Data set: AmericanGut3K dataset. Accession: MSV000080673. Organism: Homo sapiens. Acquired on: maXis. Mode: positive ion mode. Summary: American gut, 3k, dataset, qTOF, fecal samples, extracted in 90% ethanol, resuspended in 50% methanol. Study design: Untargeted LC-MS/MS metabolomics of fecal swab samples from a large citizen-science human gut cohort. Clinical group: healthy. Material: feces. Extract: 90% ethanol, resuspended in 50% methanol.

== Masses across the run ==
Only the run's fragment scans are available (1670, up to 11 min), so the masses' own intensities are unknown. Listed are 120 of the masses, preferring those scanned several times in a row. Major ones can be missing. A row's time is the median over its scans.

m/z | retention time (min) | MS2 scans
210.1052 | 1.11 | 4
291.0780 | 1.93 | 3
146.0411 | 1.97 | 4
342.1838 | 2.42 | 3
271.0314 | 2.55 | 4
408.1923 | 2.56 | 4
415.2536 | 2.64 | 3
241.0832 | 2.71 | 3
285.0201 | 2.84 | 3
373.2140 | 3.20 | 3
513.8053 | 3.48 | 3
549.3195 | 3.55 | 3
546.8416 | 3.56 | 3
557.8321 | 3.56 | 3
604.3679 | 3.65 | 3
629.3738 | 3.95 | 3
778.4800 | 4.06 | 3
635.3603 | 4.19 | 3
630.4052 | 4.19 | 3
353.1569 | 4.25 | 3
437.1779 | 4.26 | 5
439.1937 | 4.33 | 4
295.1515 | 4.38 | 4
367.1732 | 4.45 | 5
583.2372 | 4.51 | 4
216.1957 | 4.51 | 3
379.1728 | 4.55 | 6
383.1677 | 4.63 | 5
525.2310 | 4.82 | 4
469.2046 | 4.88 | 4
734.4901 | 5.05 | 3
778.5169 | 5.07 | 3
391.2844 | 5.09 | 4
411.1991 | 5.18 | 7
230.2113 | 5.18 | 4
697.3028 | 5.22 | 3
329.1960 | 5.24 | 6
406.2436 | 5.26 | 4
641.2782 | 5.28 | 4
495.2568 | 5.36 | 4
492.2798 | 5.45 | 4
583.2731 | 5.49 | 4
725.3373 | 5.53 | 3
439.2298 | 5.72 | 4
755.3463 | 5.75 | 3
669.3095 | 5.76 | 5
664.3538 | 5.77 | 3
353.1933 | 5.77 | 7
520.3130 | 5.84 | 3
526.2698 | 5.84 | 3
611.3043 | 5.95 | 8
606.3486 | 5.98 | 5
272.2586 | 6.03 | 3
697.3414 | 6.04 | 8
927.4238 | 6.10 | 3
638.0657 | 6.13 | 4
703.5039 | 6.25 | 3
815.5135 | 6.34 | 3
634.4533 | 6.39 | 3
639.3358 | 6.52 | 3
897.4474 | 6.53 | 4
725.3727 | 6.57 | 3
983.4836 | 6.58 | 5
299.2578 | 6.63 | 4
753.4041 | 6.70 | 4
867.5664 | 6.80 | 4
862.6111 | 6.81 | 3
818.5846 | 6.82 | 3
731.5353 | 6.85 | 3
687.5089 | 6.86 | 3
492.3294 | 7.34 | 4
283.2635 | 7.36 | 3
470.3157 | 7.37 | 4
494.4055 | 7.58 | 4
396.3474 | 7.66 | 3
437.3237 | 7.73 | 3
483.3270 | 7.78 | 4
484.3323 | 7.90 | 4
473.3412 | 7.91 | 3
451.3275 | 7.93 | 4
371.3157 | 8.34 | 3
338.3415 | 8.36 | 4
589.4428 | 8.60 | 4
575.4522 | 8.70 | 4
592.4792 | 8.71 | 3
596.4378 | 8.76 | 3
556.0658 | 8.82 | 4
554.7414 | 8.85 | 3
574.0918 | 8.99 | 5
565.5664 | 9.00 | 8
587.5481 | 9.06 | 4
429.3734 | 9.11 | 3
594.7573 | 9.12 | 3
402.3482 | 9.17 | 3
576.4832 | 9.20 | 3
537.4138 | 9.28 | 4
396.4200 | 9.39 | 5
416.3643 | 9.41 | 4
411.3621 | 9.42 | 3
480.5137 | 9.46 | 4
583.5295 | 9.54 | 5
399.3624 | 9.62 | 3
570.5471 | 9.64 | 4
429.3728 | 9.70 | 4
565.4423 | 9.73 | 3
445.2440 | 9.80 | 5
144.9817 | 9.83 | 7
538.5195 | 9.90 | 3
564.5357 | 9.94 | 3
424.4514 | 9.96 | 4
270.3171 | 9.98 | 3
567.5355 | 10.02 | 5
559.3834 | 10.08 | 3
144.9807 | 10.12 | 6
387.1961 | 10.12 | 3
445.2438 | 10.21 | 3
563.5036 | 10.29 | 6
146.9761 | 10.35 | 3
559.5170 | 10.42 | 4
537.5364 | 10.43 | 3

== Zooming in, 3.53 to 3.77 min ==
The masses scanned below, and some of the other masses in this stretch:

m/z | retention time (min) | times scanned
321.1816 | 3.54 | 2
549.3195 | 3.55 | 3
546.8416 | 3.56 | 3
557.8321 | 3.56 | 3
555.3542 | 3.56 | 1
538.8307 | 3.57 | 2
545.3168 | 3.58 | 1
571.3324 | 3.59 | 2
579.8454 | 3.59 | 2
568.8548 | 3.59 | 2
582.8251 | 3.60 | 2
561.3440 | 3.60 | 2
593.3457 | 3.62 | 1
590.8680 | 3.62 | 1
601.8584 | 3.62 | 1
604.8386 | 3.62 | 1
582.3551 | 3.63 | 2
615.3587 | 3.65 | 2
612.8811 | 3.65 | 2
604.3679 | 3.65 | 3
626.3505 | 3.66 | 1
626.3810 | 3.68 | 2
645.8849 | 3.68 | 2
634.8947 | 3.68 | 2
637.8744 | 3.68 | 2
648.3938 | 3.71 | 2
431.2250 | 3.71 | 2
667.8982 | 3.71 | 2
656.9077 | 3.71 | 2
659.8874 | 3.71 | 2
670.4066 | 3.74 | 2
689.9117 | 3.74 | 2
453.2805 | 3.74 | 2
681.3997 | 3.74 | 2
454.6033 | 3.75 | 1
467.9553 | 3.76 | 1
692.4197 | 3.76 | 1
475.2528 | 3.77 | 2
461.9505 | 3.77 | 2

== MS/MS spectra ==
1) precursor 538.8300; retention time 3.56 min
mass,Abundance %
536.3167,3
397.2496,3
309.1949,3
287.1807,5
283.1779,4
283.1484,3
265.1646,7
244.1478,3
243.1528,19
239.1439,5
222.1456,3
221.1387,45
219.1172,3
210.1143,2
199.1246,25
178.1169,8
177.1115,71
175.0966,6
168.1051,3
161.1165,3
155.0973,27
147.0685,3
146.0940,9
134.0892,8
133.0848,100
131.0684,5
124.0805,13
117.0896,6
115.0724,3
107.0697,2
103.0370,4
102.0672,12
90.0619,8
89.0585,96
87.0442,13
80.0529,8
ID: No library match. No formula scored well. Small ions: 89.0585 C4H9O2+, 87.0442 C4H7O2+.

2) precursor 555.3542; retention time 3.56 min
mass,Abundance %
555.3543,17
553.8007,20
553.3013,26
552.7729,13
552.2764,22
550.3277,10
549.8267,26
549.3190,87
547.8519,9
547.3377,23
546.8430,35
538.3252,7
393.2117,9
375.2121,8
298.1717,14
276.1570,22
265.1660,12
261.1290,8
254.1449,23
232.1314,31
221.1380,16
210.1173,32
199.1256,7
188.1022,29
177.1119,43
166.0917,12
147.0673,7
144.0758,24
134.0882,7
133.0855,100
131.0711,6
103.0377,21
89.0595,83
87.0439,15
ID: Tentative composition C30H51O9+. A better scan would help confirm this. Some main peaks are unassigned, so the spectrum may be mixed.

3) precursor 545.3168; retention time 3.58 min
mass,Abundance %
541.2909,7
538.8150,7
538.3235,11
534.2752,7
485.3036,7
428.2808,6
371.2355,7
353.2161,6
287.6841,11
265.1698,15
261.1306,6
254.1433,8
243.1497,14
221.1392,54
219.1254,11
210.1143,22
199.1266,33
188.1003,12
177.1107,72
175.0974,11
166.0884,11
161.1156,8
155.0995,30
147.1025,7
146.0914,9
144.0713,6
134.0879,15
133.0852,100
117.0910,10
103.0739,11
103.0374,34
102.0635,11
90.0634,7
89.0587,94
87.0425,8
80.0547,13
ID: Tentative composition C24H49O13+. A better scan would help confirm this. (p = 0.81).
Peak assignments:
- 353.2161 C16H33O8+
- 221.1392 C10H21O5+
- 133.0852 C6H13O3+
- 117.0910 C6H13O2+
- 89.0587 C4H9O2+

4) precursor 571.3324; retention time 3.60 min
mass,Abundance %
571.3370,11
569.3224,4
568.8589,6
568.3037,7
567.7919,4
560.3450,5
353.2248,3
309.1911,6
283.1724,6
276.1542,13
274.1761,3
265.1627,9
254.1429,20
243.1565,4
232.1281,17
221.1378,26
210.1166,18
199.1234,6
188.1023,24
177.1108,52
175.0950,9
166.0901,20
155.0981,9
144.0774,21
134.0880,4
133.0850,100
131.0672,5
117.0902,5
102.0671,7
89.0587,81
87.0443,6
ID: Tentative composition C26H51O13+. Another ion of the same compound would help confirm this. (p = 0.75).
Peak assignments:
- 571.3370 precursor
- 309.1911 C14H29O7+
- 265.1627 C12H25O6+
- 221.1378 C10H21O5+
- 175.0950 C8H15O4+
- 133.0850 C6H13O3+
- 117.0902 C6H13O2+
- 89.0587 C4H9O2+
- 87.0443 C4H7O2+

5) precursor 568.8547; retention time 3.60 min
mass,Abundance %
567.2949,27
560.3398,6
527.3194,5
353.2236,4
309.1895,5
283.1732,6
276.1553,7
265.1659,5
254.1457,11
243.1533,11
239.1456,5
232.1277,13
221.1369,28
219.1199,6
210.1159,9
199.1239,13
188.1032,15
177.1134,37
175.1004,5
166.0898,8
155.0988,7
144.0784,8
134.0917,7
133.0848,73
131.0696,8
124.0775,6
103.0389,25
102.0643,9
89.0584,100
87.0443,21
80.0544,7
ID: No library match. No formula scored well. Small ions: 103.0389 C4H7O3+, 87.0443 C4H7O2+.

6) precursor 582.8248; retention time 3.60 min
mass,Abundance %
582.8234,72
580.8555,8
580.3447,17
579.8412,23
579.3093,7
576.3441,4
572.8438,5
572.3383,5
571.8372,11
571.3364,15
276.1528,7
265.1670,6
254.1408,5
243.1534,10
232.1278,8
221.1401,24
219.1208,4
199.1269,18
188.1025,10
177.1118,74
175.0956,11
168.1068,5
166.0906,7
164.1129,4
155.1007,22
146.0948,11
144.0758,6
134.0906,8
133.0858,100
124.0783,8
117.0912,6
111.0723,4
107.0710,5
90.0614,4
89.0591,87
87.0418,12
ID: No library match. No formula scored well. Small ions: 144.0758 C5H10N3O2+, 117.0912 C6H13O2+, 89.0591 C4H9O2+.

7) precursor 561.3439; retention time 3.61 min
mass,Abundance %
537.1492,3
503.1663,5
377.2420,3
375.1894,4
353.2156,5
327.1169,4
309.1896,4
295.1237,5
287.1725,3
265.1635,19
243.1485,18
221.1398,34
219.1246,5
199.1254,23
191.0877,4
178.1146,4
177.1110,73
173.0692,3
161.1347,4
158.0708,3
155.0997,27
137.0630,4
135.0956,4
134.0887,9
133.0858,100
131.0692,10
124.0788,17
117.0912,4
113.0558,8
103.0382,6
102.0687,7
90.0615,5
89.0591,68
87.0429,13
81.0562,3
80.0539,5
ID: Tentative composition C25H53O13+. (p = 0.54).
Candidates for C25H52O13 [M+H]+, with the chance of each:
- COCCOCCOCCOCCOCCOCCOCCOCCOCCOCCOCCOCCO: 37%
- something else: 63%
Peak assignments:
- 353.2156 C16H33O8+
- 265.1635 C12H25O6+
- 133.0858 C6H13O3+
- 131.0692 C6H11O3+
- 117.0912 C6H13O2+
- 103.0382 C4H7O3+
- 89.0591 C4H9O2+
- 87.0429 C4H7O2+

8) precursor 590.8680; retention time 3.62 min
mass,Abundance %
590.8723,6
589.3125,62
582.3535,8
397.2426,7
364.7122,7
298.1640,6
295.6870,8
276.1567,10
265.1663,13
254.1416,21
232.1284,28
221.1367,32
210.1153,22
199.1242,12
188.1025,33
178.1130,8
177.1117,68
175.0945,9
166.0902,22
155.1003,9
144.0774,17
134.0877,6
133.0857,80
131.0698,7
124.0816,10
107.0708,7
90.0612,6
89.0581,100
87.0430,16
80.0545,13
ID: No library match. No formula scored well. Small ions: 107.0708 C4H11O3+, 87.0430 C4H7O2+.

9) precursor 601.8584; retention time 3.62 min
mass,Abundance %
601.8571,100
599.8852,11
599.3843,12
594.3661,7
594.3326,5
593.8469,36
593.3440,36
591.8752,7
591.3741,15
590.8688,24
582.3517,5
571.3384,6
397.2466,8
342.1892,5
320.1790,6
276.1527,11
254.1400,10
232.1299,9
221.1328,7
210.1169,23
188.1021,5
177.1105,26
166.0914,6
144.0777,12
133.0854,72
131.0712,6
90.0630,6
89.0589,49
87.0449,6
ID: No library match. No formula scored well. Small ions: 89.0589 C4H9O2+, 87.0449 C4H7O2+.

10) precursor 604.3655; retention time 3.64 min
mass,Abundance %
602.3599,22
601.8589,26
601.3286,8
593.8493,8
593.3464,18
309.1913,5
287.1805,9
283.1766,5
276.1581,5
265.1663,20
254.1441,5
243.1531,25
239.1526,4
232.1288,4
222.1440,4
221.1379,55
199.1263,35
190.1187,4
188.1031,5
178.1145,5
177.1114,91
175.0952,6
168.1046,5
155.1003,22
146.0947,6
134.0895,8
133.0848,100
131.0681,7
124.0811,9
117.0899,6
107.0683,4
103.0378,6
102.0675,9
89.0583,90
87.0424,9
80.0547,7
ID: Tentative composition C30H54NO11+. A better scan would help confirm this. (p = 0.87).
Peak assignments:
- 309.1913 C14H29O7+
- 287.1805 C22H23+
- 276.1581 C16H22NO3+
- 265.1663 C15H23NO3+•
- 221.1379 C10H21O5+
- 175.0952 C8H15O4+
- 133.0848 C6H13O3+
- 117.0899 C6H13O2+
- 103.0378 C4H7O3+

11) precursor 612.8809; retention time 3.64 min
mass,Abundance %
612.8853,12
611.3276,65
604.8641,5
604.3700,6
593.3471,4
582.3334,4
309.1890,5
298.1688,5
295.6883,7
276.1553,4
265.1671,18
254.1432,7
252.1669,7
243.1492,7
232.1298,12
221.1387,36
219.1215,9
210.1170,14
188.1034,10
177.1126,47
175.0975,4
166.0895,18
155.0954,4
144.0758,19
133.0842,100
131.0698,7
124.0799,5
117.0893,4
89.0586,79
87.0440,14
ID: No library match. No formula scored well. Small ions: 144.0758 C5H10N3O2+, 89.0586 C4H9O2+, 87.0440 C4H7O2+.

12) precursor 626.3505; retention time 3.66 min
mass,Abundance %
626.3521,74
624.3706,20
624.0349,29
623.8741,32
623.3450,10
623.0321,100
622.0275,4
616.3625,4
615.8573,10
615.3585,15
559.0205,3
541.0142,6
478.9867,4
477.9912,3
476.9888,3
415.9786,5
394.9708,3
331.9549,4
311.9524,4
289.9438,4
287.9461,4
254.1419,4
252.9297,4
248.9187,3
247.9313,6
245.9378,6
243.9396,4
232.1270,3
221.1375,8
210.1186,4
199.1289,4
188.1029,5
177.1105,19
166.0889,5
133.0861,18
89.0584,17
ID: Tentative composition C30H53NNaO11+. Another ion of the same compound would help confirm this. Some main peaks are unassigned, so the spectrum may be mixed.

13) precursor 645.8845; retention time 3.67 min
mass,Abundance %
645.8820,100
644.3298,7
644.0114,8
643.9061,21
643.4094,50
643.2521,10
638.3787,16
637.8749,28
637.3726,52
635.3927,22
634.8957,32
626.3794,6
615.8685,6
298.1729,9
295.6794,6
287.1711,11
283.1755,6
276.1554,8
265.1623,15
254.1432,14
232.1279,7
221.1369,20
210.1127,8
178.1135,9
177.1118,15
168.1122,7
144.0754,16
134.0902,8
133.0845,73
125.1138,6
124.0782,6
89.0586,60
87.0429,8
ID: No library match. No formula scored well. Small ions: 168.1122 C8H14N3O+, 89.0586 C4H9O2+, 87.0429 C4H7O2+.

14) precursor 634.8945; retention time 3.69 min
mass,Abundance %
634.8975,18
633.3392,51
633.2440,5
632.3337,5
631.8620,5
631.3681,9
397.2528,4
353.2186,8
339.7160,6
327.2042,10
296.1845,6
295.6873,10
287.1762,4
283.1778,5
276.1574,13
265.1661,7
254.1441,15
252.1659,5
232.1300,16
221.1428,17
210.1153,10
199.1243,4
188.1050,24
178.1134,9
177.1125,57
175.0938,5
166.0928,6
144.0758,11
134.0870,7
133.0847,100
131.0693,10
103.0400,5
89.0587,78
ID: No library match. No formula scored well. Small ions: 144.0758 C5H10N3O2+, 89.0587 C4H9O2+.

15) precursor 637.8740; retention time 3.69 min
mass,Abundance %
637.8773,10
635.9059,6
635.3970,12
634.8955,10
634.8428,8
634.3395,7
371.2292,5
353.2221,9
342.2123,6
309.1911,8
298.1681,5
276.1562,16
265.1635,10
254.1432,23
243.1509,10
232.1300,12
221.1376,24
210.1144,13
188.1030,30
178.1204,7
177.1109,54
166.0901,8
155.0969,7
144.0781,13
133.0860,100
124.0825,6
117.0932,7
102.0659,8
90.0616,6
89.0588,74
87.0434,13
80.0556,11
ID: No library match. No formula scored well. Small ions: 133.0860 C6H13O3+, 89.0588 C4H9O2+, 87.0434 C4H7O2+.

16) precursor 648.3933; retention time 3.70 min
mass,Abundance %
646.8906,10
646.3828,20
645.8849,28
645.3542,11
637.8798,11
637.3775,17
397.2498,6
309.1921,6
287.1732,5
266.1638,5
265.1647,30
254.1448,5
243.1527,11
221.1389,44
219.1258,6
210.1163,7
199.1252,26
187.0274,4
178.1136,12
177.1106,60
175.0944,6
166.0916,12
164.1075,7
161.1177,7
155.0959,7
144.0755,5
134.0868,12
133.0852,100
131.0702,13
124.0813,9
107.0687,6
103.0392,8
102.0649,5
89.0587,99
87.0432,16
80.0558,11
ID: Tentative composition C32H58NO12+. A better scan would help confirm this. (p = 0.78).
Peak assignments:
- 265.1647 C12H25O6+
- 221.1389 C10H21O5+
- 164.1075 C10H14NO+
- 161.1177 C8H17O3+
- 133.0852 C6H13O3+
- 131.0702 C6H11O3+
- 103.0392 C4H7O3+
- 89.0587 C4H9O2+
- 87.0432 C4H7O2+

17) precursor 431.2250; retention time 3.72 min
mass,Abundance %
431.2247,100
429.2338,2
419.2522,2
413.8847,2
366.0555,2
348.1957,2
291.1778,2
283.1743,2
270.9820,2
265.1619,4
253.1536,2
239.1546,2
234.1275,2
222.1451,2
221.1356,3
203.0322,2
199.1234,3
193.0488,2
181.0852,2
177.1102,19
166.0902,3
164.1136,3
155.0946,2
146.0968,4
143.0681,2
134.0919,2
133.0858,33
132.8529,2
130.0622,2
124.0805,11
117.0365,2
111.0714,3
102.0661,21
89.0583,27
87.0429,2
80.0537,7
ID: Tentative composition C19H36NaO9+. Another ion of the same compound would help confirm this.

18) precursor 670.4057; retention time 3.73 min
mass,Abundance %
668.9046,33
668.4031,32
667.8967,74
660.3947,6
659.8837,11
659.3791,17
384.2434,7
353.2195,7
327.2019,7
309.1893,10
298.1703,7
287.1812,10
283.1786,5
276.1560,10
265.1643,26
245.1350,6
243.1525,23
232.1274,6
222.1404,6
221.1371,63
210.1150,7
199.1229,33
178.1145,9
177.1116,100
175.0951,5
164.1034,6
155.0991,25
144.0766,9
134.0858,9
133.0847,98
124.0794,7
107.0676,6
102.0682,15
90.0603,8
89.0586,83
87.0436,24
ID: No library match. No formula scored well. Small ions: 89.0586 C4H9O2+, 87.0436 C4H7O2+.

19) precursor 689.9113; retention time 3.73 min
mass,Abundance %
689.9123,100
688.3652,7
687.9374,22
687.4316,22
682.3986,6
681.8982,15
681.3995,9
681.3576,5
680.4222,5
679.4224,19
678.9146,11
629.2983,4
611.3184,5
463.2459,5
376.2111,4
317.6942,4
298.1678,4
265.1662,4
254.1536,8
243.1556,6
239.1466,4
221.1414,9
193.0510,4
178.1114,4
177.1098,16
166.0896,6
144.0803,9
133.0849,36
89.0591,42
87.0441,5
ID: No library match. No formula scored well. Small ions: 144.0803 C10H10N+, 89.0591 C4H9O2+, 87.0441 C4H7O2+.

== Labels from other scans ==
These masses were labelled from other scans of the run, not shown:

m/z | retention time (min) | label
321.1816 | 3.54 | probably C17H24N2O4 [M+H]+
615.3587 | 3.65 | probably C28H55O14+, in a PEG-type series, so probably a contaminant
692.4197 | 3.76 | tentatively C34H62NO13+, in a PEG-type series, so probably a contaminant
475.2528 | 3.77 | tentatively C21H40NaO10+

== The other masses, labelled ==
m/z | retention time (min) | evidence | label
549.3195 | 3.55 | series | probably a PEG-type polymer or detergent, in a series with steps of C2H4O
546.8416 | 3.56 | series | probably a PEG-type polymer or detergent, in a series with steps of C2H4O
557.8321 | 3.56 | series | probably a PEG-type polymer or detergent, in a series with steps of C2H4O
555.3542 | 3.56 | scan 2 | tentatively C30H51O9+ (the spectrum may be mixed), in a PEG-type series, so probably a contaminant
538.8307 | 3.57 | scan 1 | unassigned
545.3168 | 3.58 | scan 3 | tentatively C24H49O13+, in a PEG-type series, so probably a contaminant
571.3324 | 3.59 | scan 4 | tentatively C26H51O13+, in a PEG-type series, so probably a contaminant
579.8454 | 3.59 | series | probably a PEG-type polymer or detergent, in a series with steps of C2H4O
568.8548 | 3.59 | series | probably a PEG-type polymer or detergent, in a series with steps of C2H4O
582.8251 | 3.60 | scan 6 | unassigned
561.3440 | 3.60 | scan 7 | tentatively C25H53O13+
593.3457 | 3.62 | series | probably a PEG-type polymer or detergent, in a series with steps of C2H4O
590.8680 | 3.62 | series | probably a PEG-type polymer or detergent, in a series with steps of C2H4O
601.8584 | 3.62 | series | probably a PEG-type polymer or detergent, in a series with steps of C2H4O
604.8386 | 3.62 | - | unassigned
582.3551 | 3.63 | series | probably a PEG-type polymer or detergent, in a series with steps of C2H4O
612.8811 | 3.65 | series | probably a PEG-type polymer or detergent, in a series with steps of C2H4O
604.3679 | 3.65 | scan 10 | tentatively C30H54NO11+, in a PEG-type series, so probably a contaminant
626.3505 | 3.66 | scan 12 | tentatively C30H53NNaO11+ (the spectrum may be mixed)
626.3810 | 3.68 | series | probably a PEG-type polymer or detergent, in a series with steps of C2H4O
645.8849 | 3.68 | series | probably a PEG-type polymer or detergent, in a series with steps of C2H4O
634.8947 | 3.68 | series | probably a PEG-type polymer or detergent, in a series with steps of C2H4O
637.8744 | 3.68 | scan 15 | unassigned
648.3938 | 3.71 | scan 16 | tentatively C32H58NO12+, in a PEG-type series, so probably a contaminant
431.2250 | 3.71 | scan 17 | tentatively C19H36NaO9+
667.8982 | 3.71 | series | probably a PEG-type polymer or detergent, in a series with steps of C2H4O
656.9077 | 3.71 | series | probably a PEG-type polymer or detergent, in a series with steps of C2H4O
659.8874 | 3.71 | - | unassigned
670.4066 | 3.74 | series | probably a PEG-type polymer or detergent, in a series with steps of C2H4O
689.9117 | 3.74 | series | probably a PEG-type polymer or detergent, in a series with steps of C2H4O
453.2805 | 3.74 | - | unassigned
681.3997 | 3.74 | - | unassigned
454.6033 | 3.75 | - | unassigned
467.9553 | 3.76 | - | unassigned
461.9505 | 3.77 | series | probably a PEG-type polymer or detergent, in a series with steps of C2H4O